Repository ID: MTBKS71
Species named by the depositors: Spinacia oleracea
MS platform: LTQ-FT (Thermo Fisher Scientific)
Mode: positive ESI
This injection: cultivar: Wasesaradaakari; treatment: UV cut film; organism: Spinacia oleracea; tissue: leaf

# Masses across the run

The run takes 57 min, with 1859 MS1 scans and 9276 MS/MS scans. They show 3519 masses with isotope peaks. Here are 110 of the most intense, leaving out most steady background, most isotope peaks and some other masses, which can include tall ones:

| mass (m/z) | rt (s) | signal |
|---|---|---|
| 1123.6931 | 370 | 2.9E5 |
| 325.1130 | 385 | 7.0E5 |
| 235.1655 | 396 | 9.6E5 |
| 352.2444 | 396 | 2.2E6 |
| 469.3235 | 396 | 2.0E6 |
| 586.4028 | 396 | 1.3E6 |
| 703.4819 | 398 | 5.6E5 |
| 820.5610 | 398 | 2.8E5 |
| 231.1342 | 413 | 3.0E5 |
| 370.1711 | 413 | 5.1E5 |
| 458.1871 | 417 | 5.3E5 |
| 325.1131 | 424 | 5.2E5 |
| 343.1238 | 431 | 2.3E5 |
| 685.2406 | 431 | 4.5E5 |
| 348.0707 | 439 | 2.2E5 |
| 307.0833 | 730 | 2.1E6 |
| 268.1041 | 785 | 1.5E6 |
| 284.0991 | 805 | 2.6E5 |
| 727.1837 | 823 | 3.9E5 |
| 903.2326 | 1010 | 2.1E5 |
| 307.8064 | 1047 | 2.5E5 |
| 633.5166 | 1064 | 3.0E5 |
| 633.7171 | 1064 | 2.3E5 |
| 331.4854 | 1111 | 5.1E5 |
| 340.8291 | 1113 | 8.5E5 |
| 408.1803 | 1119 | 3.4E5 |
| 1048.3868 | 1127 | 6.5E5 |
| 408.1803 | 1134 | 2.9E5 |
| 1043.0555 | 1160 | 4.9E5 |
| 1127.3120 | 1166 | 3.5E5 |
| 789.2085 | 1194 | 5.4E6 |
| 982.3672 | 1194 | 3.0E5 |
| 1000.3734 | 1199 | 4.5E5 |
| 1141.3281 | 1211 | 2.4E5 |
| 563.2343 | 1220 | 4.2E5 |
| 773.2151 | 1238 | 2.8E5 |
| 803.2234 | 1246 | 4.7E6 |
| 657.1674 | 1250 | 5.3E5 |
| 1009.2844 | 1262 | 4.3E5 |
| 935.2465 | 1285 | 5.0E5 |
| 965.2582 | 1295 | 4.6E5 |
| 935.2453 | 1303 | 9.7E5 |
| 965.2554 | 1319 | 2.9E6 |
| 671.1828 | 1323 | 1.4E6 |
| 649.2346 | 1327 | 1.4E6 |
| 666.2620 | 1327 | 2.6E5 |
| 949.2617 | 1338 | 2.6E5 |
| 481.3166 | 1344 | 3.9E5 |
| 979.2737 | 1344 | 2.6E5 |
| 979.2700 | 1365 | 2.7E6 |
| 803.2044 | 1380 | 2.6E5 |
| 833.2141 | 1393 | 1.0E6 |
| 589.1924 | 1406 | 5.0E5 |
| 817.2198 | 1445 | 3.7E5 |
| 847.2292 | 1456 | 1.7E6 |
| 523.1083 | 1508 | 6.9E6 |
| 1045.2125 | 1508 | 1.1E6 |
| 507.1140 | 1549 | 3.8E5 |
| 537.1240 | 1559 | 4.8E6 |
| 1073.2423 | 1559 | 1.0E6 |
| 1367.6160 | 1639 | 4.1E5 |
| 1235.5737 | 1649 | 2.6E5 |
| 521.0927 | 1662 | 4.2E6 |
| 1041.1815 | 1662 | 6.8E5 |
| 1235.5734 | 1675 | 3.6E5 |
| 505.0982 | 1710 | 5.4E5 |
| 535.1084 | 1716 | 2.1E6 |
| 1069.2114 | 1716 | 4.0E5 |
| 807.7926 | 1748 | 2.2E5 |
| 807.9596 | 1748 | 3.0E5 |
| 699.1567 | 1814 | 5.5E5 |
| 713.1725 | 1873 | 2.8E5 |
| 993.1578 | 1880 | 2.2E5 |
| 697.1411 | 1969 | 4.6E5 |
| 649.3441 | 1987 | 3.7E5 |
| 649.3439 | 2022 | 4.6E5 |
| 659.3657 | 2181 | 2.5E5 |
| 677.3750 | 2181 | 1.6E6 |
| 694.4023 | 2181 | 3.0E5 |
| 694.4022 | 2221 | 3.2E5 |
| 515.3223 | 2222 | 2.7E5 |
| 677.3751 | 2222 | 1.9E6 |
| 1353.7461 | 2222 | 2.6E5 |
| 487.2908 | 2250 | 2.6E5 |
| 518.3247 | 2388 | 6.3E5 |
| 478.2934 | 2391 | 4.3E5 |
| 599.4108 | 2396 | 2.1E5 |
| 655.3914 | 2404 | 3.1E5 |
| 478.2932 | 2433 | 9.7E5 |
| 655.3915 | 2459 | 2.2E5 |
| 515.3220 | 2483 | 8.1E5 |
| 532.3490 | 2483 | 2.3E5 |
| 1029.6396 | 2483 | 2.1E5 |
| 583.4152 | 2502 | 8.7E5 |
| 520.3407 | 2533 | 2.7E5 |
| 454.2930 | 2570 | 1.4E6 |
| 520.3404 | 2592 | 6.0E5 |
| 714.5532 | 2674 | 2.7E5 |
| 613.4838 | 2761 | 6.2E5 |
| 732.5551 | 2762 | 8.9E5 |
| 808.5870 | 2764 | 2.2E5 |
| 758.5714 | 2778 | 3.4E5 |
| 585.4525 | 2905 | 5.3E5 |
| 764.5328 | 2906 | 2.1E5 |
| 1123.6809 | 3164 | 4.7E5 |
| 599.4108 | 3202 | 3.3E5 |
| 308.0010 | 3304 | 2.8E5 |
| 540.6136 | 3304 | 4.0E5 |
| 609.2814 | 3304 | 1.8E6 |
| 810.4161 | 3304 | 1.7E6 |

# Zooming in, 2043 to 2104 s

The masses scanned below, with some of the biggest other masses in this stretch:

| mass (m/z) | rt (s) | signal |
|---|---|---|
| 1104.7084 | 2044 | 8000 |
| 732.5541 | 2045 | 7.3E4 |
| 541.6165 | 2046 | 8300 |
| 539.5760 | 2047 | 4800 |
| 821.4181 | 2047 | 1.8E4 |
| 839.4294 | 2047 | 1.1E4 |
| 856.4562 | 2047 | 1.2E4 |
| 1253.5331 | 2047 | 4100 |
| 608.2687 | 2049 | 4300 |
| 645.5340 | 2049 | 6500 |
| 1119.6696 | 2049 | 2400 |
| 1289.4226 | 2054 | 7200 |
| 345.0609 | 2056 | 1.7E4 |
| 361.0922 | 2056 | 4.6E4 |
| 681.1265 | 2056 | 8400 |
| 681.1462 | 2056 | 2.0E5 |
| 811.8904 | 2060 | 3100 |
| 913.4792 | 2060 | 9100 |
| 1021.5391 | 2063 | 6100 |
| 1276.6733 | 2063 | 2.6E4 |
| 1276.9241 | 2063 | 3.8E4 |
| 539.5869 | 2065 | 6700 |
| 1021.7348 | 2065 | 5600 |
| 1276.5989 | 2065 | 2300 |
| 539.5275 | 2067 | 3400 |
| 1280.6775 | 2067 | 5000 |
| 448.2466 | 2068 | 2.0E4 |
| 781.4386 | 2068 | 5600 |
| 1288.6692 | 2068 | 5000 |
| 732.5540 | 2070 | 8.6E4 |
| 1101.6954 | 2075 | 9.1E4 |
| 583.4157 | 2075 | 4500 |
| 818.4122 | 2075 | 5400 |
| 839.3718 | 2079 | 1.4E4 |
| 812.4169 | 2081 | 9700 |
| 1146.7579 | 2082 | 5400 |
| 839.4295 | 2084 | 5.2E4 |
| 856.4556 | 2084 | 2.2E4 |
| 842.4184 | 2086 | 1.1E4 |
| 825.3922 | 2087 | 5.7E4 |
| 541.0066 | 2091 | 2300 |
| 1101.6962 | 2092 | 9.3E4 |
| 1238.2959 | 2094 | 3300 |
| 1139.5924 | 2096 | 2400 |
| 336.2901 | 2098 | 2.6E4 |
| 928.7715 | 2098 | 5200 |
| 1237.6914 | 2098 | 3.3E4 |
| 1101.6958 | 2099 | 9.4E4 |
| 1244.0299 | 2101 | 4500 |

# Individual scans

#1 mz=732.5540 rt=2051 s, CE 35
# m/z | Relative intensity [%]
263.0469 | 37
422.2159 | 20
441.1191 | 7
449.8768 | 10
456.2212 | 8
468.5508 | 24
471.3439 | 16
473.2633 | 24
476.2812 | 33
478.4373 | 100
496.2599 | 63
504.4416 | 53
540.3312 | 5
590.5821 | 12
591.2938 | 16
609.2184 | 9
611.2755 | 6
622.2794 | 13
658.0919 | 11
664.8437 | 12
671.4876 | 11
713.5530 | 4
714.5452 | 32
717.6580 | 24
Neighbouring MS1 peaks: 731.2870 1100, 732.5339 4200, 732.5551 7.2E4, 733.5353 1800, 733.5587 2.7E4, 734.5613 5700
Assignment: A weak lead: PE 35:1, C40H78NO8P, [M+H]+. A better scan would help confirm this.
Annotated peaks: 471.3439: C23H52O7P+ | 476.2812: C23H43NO7P+ | 478.4373: C27H61NO3P+ | 504.4416: C32H58NO3+ | 714.5452: C40H77NO7P+ loss of H2O

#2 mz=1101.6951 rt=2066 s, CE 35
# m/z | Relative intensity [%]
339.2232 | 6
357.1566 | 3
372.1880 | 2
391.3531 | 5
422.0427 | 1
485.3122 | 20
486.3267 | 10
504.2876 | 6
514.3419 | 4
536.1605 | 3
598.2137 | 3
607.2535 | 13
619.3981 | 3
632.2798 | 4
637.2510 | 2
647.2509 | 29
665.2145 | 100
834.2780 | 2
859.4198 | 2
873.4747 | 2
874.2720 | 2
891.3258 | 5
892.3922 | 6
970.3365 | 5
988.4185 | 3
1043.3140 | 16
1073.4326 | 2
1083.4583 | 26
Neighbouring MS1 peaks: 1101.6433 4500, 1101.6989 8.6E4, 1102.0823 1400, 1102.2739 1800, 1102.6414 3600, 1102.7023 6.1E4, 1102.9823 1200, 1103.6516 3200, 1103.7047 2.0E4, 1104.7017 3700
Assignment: Tentatively Aureobasidin A, CCC(C)C1NC(=O)C2CCCN2C(=O)C(Cc2ccccc2)N(C)C(=O)C(Cc2ccccc2)NC(=O)C(C(C)C)N(C)C(=O)C(C(C)CC)OC(=O)C(C(C)(C)O)N(C)C(=O)C(CC(C)C)NC(=O)C(C(C)C)N(C)C1=O or a related isomer (C60H92N8O11, [M+H]+). A better scan would help confirm this.
Annotated peaks: 665.2145: C31H33N6O11+

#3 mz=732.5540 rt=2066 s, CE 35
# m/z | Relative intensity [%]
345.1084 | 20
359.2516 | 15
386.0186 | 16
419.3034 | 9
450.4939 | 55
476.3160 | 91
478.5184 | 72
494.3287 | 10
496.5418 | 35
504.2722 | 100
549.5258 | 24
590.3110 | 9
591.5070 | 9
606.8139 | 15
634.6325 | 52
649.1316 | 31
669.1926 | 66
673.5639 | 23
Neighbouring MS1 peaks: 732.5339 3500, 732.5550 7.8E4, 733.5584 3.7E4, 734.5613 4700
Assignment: Best ion formula, uncertain: C40H79NO8P+. A better scan would help confirm this.

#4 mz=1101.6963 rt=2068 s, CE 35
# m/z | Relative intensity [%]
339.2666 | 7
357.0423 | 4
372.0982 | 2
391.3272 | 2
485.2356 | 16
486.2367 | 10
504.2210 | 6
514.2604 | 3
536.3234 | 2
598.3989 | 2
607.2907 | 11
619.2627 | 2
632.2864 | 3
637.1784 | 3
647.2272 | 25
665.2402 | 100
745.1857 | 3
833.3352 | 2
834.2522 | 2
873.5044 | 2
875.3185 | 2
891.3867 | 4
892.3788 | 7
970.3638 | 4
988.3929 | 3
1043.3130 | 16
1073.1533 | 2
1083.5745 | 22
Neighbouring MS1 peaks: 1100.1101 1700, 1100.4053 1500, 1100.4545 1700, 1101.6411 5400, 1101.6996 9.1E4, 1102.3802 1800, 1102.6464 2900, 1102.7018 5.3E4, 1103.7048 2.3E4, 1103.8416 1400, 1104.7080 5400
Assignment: Tentatively Aureobasidin A, CCC(C)C1NC(=O)C2CCCN2C(=O)C(Cc2ccccc2)N(C)C(=O)C(Cc2ccccc2)NC(=O)C(C(C)C)N(C)C(=O)C(C(C)CC)OC(=O)C(C(C)(C)O)N(C)C(=O)C(CC(C)C)NC(=O)C(C(C)C)N(C)C1=O or a related isomer (C60H92N8O11, [M+H]+). A better scan would help confirm this.
Annotated peaks: 665.2402: C33H37N4O11+

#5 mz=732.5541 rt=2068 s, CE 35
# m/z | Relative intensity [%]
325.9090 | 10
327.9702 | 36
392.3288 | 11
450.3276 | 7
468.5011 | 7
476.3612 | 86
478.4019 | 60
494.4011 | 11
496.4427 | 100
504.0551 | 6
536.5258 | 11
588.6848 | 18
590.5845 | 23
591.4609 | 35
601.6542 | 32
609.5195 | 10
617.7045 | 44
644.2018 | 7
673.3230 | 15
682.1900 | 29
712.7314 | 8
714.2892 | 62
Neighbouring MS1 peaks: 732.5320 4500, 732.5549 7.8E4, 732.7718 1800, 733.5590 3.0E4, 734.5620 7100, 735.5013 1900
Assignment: Best ion formula, uncertain: C40H79NO8P+. A better scan would help confirm this.

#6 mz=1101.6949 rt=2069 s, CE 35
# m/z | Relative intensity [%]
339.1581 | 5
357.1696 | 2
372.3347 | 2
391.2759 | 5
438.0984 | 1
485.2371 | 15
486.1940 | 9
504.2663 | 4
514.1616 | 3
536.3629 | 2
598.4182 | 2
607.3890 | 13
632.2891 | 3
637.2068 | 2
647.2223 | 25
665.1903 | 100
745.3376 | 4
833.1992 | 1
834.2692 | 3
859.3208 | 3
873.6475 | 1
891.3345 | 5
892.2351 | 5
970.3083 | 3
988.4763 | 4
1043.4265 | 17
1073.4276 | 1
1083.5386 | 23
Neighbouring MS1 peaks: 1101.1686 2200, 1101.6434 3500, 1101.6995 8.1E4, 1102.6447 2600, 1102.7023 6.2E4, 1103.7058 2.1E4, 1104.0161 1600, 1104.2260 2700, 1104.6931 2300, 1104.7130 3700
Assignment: [M+H]+ of C60H92N8O11; probably Aureobasidin A, CCC(C)C1NC(=O)C2CCCN2C(=O)C(Cc2ccccc2)N(C)C(=O)C(Cc2ccccc2)NC(=O)C(C(C)C)N(C)C(=O)C(C(C)CC)OC(=O)C(C(C)(C)O)N(C)C(=O)C(CC(C)C)NC(=O)C(C(C)C)N(C)C1=O or a near isomer. A better scan would help confirm this.
Structure candidates for C60H92N8O11 [M+H]+, most likely first: Aureobasidin A, CCC(C)C1NC(=O)C2CCCN2C(=O)C(Cc2ccccc2)N(C)C(=O)C(Cc2ccccc2)NC(=O)C(C(C)C)N(C)C(=O)C(C(C)CC)OC(=O)C(C(C)(C)O)N(C)C(=O)C(CC(C)C)NC(=O)C(C(C)C)N(C)C1=O (0.40) | CCC(C)C1OC(=O)C(C(C)(C)O)N(C)C(=O)C(CC(C)C)NC(=O)C(C(C)C)N(C)C(=O)C(CC(C)C)NC(=O)C2CCCN2C(=O)C(Cc2ccccc2)N(C)C(=O)C(Cc2ccccc2)NC(=O)C(C(C)C)N(C)C1=O (0.05) | CCC(C)C1NC(=O)C2CCCN2C(=O)C(Cc2ccccc2)N(C)C(=O)C(Cc2ccccc2)NC(=O)C(C(C)C)N(C)C(=O)C(C(C)CC)OC(=O)C(C(C)CO)N(C)C(=O)C(CC(C)C)NC(=O)C(C(C)C)N(C)C1=O (0.03) | other (0.52)
Annotated peaks: 665.1903: C29H29N8O11+

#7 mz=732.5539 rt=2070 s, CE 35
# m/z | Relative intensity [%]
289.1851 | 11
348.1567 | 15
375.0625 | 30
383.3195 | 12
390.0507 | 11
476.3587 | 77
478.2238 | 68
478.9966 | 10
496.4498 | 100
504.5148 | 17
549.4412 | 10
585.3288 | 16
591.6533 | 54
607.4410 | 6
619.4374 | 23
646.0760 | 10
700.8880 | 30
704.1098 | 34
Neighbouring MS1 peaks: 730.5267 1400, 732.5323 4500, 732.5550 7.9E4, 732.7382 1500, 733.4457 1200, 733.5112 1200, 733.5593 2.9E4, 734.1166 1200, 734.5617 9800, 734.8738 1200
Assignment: Best ion formula, uncertain: C40H79NO8P+. A better scan would help confirm this.

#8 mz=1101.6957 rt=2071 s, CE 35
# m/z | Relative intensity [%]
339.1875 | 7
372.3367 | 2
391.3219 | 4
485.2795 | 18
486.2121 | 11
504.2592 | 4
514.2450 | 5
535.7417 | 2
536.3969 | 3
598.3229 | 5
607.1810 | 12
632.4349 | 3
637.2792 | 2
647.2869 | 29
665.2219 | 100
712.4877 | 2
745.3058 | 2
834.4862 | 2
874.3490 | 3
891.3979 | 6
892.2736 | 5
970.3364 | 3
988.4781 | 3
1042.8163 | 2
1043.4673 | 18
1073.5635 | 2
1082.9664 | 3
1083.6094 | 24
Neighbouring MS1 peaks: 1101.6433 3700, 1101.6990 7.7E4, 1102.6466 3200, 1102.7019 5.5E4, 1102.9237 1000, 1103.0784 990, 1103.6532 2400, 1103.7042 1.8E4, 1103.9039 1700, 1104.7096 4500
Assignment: [M+H]+ of C60H92N8O11; probably Aureobasidin A, CCC(C)C1NC(=O)C2CCCN2C(=O)C(Cc2ccccc2)N(C)C(=O)C(Cc2ccccc2)NC(=O)C(C(C)C)N(C)C(=O)C(C(C)CC)OC(=O)C(C(C)(C)O)N(C)C(=O)C(CC(C)C)NC(=O)C(C(C)C)N(C)C1=O or a near isomer. A better scan would help confirm this.
Structure candidates for C60H92N8O11 [M+H]+, most likely first: Aureobasidin A, CCC(C)C1NC(=O)C2CCCN2C(=O)C(Cc2ccccc2)N(C)C(=O)C(Cc2ccccc2)NC(=O)C(C(C)C)N(C)C(=O)C(C(C)CC)OC(=O)C(C(C)(C)O)N(C)C(=O)C(CC(C)C)NC(=O)C(C(C)C)N(C)C1=O (0.40) | CCC(C)C1OC(=O)C(C(C)(C)O)N(C)C(=O)C(CC(C)C)NC(=O)C(C(C)C)N(C)C(=O)C(CC(C)C)NC(=O)C2CCCN2C(=O)C(Cc2ccccc2)N(C)C(=O)C(Cc2ccccc2)NC(=O)C(C(C)C)N(C)C1=O (0.05) | CCC(C)C1NC(=O)C2CCCN2C(=O)C(Cc2ccccc2)N(C)C(=O)C(Cc2ccccc2)NC(=O)C(C(C)C)N(C)C(=O)C(C(C)CC)OC(=O)C(C(C)CO)N(C)C(=O)C(CC(C)C)NC(=O)C(C(C)C)N(C)C1=O (0.03) | other (0.52)
Annotated peaks: 607.1810: C28H27N6O10+ | 665.2219: C31H33N6O11+

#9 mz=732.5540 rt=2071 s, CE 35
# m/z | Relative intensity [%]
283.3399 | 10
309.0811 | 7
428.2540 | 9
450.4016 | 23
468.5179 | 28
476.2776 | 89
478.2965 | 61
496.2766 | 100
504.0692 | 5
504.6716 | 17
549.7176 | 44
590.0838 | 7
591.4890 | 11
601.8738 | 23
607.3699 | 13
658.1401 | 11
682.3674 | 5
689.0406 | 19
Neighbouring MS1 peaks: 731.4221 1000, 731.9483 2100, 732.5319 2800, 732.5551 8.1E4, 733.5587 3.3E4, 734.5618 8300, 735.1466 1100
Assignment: Best ion formula, uncertain: C40H79NO8P+. A better scan would help confirm this. Much of the strong signal is not assigned to this ion.

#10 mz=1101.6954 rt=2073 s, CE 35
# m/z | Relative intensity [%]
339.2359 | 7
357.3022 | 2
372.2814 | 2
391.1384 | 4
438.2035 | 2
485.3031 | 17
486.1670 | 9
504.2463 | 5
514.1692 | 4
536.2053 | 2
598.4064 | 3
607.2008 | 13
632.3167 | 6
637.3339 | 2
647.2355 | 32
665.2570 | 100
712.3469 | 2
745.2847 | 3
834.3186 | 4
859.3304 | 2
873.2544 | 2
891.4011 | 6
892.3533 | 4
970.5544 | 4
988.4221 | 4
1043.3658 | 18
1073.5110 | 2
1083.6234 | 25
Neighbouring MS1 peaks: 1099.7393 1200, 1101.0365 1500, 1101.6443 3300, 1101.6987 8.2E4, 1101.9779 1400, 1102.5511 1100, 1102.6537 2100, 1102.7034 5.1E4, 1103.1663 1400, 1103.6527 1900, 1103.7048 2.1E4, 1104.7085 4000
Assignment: [M+H]+ of C60H92N8O11; probably Aureobasidin A, CCC(C)C1NC(=O)C2CCCN2C(=O)C(Cc2ccccc2)N(C)C(=O)C(Cc2ccccc2)NC(=O)C(C(C)C)N(C)C(=O)C(C(C)CC)OC(=O)C(C(C)(C)O)N(C)C(=O)C(CC(C)C)NC(=O)C(C(C)C)N(C)C1=O or a near isomer. A better scan would help confirm this.
Structure candidates for C60H92N8O11 [M+H]+, most likely first: Aureobasidin A, CCC(C)C1NC(=O)C2CCCN2C(=O)C(Cc2ccccc2)N(C)C(=O)C(Cc2ccccc2)NC(=O)C(C(C)C)N(C)C(=O)C(C(C)CC)OC(=O)C(C(C)(C)O)N(C)C(=O)C(CC(C)C)NC(=O)C(C(C)C)N(C)C1=O (0.40) | CCC(C)C1OC(=O)C(C(C)(C)O)N(C)C(=O)C(CC(C)C)NC(=O)C(C(C)C)N(C)C(=O)C(CC(C)C)NC(=O)C2CCCN2C(=O)C(Cc2ccccc2)N(C)C(=O)C(Cc2ccccc2)NC(=O)C(C(C)C)N(C)C1=O (0.05) | CCC(C)C1NC(=O)C2CCCN2C(=O)C(Cc2ccccc2)N(C)C(=O)C(Cc2ccccc2)NC(=O)C(C(C)C)N(C)C(=O)C(C(C)CC)OC(=O)C(C(C)CO)N(C)C(=O)C(CC(C)C)NC(=O)C(C(C)C)N(C)C1=O (0.03) | other (0.52)
Annotated peaks: 607.2008: C30H31N4O10+ | 647.2355: C33H35N4O10+ | 665.2570: C32H37N6O10+

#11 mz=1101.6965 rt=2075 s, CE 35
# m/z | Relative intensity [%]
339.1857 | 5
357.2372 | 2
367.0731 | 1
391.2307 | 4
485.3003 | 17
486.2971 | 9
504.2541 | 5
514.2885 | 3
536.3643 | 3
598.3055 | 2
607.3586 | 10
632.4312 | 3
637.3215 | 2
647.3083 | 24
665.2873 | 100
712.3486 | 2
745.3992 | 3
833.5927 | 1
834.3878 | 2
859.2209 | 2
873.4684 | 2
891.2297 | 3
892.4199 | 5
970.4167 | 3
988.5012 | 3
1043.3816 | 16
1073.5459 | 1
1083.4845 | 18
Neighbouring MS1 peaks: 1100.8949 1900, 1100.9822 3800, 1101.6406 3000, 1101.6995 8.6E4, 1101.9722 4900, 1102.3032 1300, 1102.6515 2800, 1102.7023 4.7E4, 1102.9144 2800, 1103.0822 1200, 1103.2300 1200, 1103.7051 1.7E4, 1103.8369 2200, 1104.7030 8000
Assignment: Tentatively Aureobasidin A, CCC(C)C1NC(=O)C2CCCN2C(=O)C(Cc2ccccc2)N(C)C(=O)C(Cc2ccccc2)NC(=O)C(C(C)C)N(C)C(=O)C(C(C)CC)OC(=O)C(C(C)(C)O)N(C)C(=O)C(CC(C)C)NC(=O)C(C(C)C)N(C)C1=O or a related isomer (C60H92N8O11, [M+H]+).

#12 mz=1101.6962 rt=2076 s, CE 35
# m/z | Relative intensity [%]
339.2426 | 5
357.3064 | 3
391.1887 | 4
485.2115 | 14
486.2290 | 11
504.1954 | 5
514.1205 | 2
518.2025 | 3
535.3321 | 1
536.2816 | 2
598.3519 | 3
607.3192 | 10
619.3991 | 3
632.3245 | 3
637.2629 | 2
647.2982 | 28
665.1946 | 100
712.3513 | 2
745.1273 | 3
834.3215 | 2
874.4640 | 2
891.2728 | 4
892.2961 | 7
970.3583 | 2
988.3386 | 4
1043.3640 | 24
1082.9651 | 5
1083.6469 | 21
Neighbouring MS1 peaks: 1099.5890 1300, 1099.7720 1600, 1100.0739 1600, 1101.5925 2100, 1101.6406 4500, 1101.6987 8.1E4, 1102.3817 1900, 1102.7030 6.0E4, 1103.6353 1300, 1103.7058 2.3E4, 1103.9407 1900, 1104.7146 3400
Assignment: Tentatively Aureobasidin A, CCC(C)C1NC(=O)C2CCCN2C(=O)C(Cc2ccccc2)N(C)C(=O)C(Cc2ccccc2)NC(=O)C(C(C)C)N(C)C(=O)C(C(C)CC)OC(=O)C(C(C)(C)O)N(C)C(=O)C(CC(C)C)NC(=O)C(C(C)C)N(C)C1=O or a related isomer (C60H92N8O11, [M+H]+).
Annotated peaks: 339.2426: C22H31N2O+ | 665.1946: C29H29N8O11+

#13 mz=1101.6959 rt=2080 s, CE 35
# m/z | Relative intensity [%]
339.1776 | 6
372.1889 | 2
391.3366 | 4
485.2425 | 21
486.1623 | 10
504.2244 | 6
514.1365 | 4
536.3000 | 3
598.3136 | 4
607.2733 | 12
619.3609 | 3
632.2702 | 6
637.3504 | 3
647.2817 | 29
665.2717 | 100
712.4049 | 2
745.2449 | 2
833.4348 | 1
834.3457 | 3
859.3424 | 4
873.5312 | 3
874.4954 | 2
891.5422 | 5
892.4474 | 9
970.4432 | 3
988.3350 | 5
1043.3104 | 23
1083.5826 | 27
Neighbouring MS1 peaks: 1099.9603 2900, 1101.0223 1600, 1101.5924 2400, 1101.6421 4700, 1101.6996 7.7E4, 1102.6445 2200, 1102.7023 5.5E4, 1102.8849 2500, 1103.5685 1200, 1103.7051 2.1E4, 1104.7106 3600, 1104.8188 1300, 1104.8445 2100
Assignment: Tentatively Aureobasidin A, CCC(C)C1NC(=O)C2CCCN2C(=O)C(Cc2ccccc2)N(C)C(=O)C(Cc2ccccc2)NC(=O)C(C(C)C)N(C)C(=O)C(C(C)CC)OC(=O)C(C(C)(C)O)N(C)C(=O)C(CC(C)C)NC(=O)C(C(C)C)N(C)C1=O or a related isomer (C60H92N8O11, [M+H]+).

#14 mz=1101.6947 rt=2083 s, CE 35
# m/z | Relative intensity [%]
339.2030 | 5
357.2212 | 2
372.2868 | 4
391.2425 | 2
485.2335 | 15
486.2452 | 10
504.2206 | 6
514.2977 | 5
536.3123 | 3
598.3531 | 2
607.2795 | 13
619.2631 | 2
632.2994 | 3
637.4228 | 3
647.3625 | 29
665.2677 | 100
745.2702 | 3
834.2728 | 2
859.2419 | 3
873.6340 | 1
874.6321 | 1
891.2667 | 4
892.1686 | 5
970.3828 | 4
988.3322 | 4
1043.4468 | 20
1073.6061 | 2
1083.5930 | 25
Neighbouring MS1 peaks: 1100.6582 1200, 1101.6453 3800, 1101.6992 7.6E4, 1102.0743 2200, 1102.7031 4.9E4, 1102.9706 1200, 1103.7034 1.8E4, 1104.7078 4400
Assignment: Tentatively Aureobasidin A, CCC(C)C1NC(=O)C2CCCN2C(=O)C(Cc2ccccc2)N(C)C(=O)C(Cc2ccccc2)NC(=O)C(C(C)C)N(C)C(=O)C(C(C)CC)OC(=O)C(C(C)(C)O)N(C)C(=O)C(CC(C)C)NC(=O)C(C(C)C)N(C)C1=O or a related isomer (C60H92N8O11, [M+H]+).
Structure candidates for C60H92N8O11 [M+H]+, most likely first: Aureobasidin A, CCC(C)C1NC(=O)C2CCCN2C(=O)C(Cc2ccccc2)N(C)C(=O)C(Cc2ccccc2)NC(=O)C(C(C)C)N(C)C(=O)C(C(C)CC)OC(=O)C(C(C)(C)O)N(C)C(=O)C(CC(C)C)NC(=O)C(C(C)C)N(C)C1=O (0.32) | CCC(C)C1OC(=O)C(C(C)(C)O)N(C)C(=O)C(CC(C)C)NC(=O)C(C(C)C)N(C)C(=O)C(CC(C)C)NC(=O)C2CCCN2C(=O)C(Cc2ccccc2)N(C)C(=O)C(Cc2ccccc2)NC(=O)C(C(C)C)N(C)C1=O (0.04) | other (0.64)

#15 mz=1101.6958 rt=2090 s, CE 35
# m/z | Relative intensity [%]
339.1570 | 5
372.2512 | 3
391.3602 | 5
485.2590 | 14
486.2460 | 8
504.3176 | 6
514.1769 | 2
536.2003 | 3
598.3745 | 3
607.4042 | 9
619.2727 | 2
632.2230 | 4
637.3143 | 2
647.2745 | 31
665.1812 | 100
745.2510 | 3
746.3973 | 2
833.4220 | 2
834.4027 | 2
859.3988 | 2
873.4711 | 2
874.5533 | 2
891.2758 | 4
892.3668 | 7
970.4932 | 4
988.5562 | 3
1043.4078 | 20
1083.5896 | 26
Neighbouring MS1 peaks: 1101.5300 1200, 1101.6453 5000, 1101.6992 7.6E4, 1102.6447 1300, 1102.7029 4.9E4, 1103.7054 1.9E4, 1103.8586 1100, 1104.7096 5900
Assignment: Best ion formula, uncertain: C60H93N8O11+. A better scan would help confirm this. Much of the strong signal is not assigned to this ion.

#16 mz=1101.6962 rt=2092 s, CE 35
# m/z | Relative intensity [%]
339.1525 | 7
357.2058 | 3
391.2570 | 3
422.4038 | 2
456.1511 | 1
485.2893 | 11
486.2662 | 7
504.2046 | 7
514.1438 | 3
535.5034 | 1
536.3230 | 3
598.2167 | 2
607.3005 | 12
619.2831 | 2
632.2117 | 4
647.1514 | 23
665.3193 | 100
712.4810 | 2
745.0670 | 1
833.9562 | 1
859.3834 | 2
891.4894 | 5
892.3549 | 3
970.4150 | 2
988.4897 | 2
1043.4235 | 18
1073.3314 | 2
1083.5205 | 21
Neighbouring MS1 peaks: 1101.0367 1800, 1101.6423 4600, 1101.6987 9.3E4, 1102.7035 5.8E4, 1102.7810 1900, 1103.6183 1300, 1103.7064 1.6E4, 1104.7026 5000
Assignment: Tentatively Aureobasidin A, CCC(C)C1NC(=O)C2CCCN2C(=O)C(Cc2ccccc2)N(C)C(=O)C(Cc2ccccc2)NC(=O)C(C(C)C)N(C)C(=O)C(C(C)CC)OC(=O)C(C(C)(C)O)N(C)C(=O)C(CC(C)C)NC(=O)C(C(C)C)N(C)C1=O or a related isomer (C60H92N8O11, [M+H]+). A better scan would help confirm this.

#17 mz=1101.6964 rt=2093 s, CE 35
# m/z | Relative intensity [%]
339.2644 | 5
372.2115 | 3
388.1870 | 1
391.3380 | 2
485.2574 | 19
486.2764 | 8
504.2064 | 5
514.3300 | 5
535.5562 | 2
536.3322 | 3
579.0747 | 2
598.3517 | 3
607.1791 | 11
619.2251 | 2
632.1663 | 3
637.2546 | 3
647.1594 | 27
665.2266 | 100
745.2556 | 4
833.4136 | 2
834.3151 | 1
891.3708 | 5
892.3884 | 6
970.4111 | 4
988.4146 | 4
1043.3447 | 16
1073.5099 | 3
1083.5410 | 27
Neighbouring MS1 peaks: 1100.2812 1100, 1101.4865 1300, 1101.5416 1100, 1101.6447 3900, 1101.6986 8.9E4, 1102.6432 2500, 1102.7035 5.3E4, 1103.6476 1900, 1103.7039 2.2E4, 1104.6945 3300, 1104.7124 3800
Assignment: Tentatively Aureobasidin A, CCC(C)C1NC(=O)C2CCCN2C(=O)C(Cc2ccccc2)N(C)C(=O)C(Cc2ccccc2)NC(=O)C(C(C)C)N(C)C(=O)C(C(C)CC)OC(=O)C(C(C)(C)O)N(C)C(=O)C(CC(C)C)NC(=O)C(C(C)C)N(C)C1=O or a related isomer (C60H92N8O11, [M+H]+). A better scan would help confirm this.
Annotated peaks: 607.1791: C28H27N6O10+

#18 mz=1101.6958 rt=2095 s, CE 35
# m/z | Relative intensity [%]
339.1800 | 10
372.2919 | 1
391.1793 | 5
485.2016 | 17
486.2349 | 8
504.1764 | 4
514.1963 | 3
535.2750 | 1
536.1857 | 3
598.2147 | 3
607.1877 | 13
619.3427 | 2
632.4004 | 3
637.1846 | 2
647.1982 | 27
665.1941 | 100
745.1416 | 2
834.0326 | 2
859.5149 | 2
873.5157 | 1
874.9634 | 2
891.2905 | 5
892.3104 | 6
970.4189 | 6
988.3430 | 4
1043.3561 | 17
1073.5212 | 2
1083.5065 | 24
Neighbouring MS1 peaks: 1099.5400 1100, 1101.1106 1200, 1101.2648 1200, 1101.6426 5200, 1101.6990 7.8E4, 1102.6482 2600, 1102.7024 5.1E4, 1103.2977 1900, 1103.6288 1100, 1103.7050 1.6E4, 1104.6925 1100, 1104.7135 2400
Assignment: Best ion formula, uncertain: C60H93N8O11+.
Annotated peaks: 647.1982: C32H31N4O11+ | 665.1941: C29H29N8O11+

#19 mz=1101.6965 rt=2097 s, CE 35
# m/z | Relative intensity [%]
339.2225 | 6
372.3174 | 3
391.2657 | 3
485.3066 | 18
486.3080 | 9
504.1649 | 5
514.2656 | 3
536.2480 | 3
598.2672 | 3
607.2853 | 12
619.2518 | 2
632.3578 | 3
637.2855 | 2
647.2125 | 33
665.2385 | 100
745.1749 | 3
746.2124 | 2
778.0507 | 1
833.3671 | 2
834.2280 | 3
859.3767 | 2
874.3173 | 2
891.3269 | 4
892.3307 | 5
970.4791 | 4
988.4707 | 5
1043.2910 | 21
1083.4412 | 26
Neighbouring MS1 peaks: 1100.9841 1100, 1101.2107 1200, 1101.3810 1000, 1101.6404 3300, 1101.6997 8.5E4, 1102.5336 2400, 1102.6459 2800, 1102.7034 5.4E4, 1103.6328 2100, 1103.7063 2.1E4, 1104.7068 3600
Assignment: Best ion formula, uncertain: C60H93N8O11+.
Structure candidates for C60H92N8O11 [M+H]+, most likely first: Aureobasidin A, CCC(C)C1NC(=O)C2CCCN2C(=O)C(Cc2ccccc2)N(C)C(=O)C(Cc2ccccc2)NC(=O)C(C(C)C)N(C)C(=O)C(C(C)CC)OC(=O)C(C(C)(C)O)N(C)C(=O)C(CC(C)C)NC(=O)C(C(C)C)N(C)C1=O (0.24) | other (0.76)
Annotated peaks: 647.2125: C31H31N6O10+

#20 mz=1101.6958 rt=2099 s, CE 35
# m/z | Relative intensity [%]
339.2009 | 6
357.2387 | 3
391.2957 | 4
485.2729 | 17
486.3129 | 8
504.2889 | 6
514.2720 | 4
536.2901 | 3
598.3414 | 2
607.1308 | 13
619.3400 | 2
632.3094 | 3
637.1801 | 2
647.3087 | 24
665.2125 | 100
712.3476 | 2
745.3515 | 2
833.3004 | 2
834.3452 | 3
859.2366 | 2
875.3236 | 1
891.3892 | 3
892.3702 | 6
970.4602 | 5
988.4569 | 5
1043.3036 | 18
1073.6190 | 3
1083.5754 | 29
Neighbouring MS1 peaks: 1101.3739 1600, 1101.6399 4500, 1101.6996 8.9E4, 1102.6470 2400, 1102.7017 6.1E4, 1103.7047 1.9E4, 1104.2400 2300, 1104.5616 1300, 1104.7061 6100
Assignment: Tentatively Aureobasidin A, CCC(C)C1NC(=O)C2CCCN2C(=O)C(Cc2ccccc2)N(C)C(=O)C(Cc2ccccc2)NC(=O)C(C(C)C)N(C)C(=O)C(C(C)CC)OC(=O)C(C(C)(C)O)N(C)C(=O)C(CC(C)C)NC(=O)C(C(C)C)N(C)C1=O or a related isomer (C60H92N8O11, [M+H]+). A better scan would help confirm this.

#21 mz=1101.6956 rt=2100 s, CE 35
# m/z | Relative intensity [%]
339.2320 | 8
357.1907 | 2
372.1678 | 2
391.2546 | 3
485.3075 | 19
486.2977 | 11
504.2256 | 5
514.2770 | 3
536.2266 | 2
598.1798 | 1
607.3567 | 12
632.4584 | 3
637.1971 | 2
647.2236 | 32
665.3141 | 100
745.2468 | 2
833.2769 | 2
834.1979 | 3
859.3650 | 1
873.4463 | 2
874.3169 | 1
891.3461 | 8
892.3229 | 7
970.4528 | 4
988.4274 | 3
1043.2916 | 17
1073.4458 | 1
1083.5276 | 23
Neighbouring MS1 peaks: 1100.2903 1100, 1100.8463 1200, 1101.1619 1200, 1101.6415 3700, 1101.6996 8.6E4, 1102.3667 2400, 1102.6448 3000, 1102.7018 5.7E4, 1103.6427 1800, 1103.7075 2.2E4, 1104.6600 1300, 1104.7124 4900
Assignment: Tentatively Aureobasidin A, CCC(C)C1NC(=O)C2CCCN2C(=O)C(Cc2ccccc2)N(C)C(=O)C(Cc2ccccc2)NC(=O)C(C(C)C)N(C)C(=O)C(C(C)CC)OC(=O)C(C(C)(C)O)N(C)C(=O)C(CC(C)C)NC(=O)C(C(C)C)N(C)C1=O or a related isomer (C60H92N8O11, [M+H]+). Likely class: Peptidomimetics.

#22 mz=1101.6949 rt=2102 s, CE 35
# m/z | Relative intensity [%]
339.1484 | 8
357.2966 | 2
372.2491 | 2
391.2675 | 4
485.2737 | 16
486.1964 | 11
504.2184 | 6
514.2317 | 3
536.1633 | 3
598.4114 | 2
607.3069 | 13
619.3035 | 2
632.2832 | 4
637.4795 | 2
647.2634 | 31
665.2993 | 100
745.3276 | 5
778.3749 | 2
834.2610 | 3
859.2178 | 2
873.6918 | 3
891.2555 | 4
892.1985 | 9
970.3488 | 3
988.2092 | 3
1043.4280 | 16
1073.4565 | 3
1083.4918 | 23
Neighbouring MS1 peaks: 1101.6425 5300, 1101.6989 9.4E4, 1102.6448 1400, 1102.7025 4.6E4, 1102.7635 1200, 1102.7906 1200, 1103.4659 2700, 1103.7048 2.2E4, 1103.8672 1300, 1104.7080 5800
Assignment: Tentatively Aureobasidin A, CCC(C)C1NC(=O)C2CCCN2C(=O)C(Cc2ccccc2)N(C)C(=O)C(Cc2ccccc2)NC(=O)C(C(C)C)N(C)C(=O)C(C(C)CC)OC(=O)C(C(C)(C)O)N(C)C(=O)C(CC(C)C)NC(=O)C(C(C)C)N(C)C1=O or a related isomer (C60H92N8O11, [M+H]+). A better scan would help confirm this.

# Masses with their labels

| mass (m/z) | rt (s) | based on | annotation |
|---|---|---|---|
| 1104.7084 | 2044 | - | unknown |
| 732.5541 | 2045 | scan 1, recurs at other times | tentatively PE 35:1, C40H78NO8P [M+H]+ (perhaps background, or a peak's tail) |
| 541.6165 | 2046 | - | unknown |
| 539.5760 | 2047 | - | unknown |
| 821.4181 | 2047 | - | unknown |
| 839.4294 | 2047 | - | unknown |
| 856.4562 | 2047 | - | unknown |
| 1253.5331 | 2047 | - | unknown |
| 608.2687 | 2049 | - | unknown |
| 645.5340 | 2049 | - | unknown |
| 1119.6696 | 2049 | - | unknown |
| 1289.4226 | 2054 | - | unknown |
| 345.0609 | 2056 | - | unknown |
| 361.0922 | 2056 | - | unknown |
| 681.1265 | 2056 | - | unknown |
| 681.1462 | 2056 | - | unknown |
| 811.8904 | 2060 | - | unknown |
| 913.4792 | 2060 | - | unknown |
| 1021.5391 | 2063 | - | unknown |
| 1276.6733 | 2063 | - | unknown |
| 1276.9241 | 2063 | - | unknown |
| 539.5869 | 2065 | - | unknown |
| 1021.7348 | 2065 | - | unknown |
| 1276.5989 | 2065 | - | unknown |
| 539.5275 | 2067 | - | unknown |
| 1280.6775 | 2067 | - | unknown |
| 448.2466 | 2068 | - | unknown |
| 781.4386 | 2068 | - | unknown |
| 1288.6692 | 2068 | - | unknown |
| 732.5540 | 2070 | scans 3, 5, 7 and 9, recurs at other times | tentatively C40H79NO8P+ (perhaps background, or a peak's tail) |
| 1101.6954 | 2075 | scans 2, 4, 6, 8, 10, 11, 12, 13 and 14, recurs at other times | likely Aureobasidin A or an isomer, C60H92N8O11 [M+H]+ (perhaps background, or a peak's tail) |
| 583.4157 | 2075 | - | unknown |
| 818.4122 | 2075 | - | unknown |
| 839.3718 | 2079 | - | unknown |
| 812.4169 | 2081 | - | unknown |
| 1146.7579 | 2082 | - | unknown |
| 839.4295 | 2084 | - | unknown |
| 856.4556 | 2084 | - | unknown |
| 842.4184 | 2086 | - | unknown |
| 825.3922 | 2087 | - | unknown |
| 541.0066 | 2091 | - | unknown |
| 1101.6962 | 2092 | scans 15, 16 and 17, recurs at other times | tentatively Aureobasidin A or an isomer, C60H92N8O11 [M+H]+ (perhaps background, or a peak's tail) |
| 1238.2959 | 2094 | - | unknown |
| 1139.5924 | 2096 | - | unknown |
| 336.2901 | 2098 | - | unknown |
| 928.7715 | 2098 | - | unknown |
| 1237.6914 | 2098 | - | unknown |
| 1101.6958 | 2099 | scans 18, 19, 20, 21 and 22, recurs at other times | tentatively Aureobasidin A or an isomer, C60H92N8O11 [M+H]+ (perhaps background, or a peak's tail) |
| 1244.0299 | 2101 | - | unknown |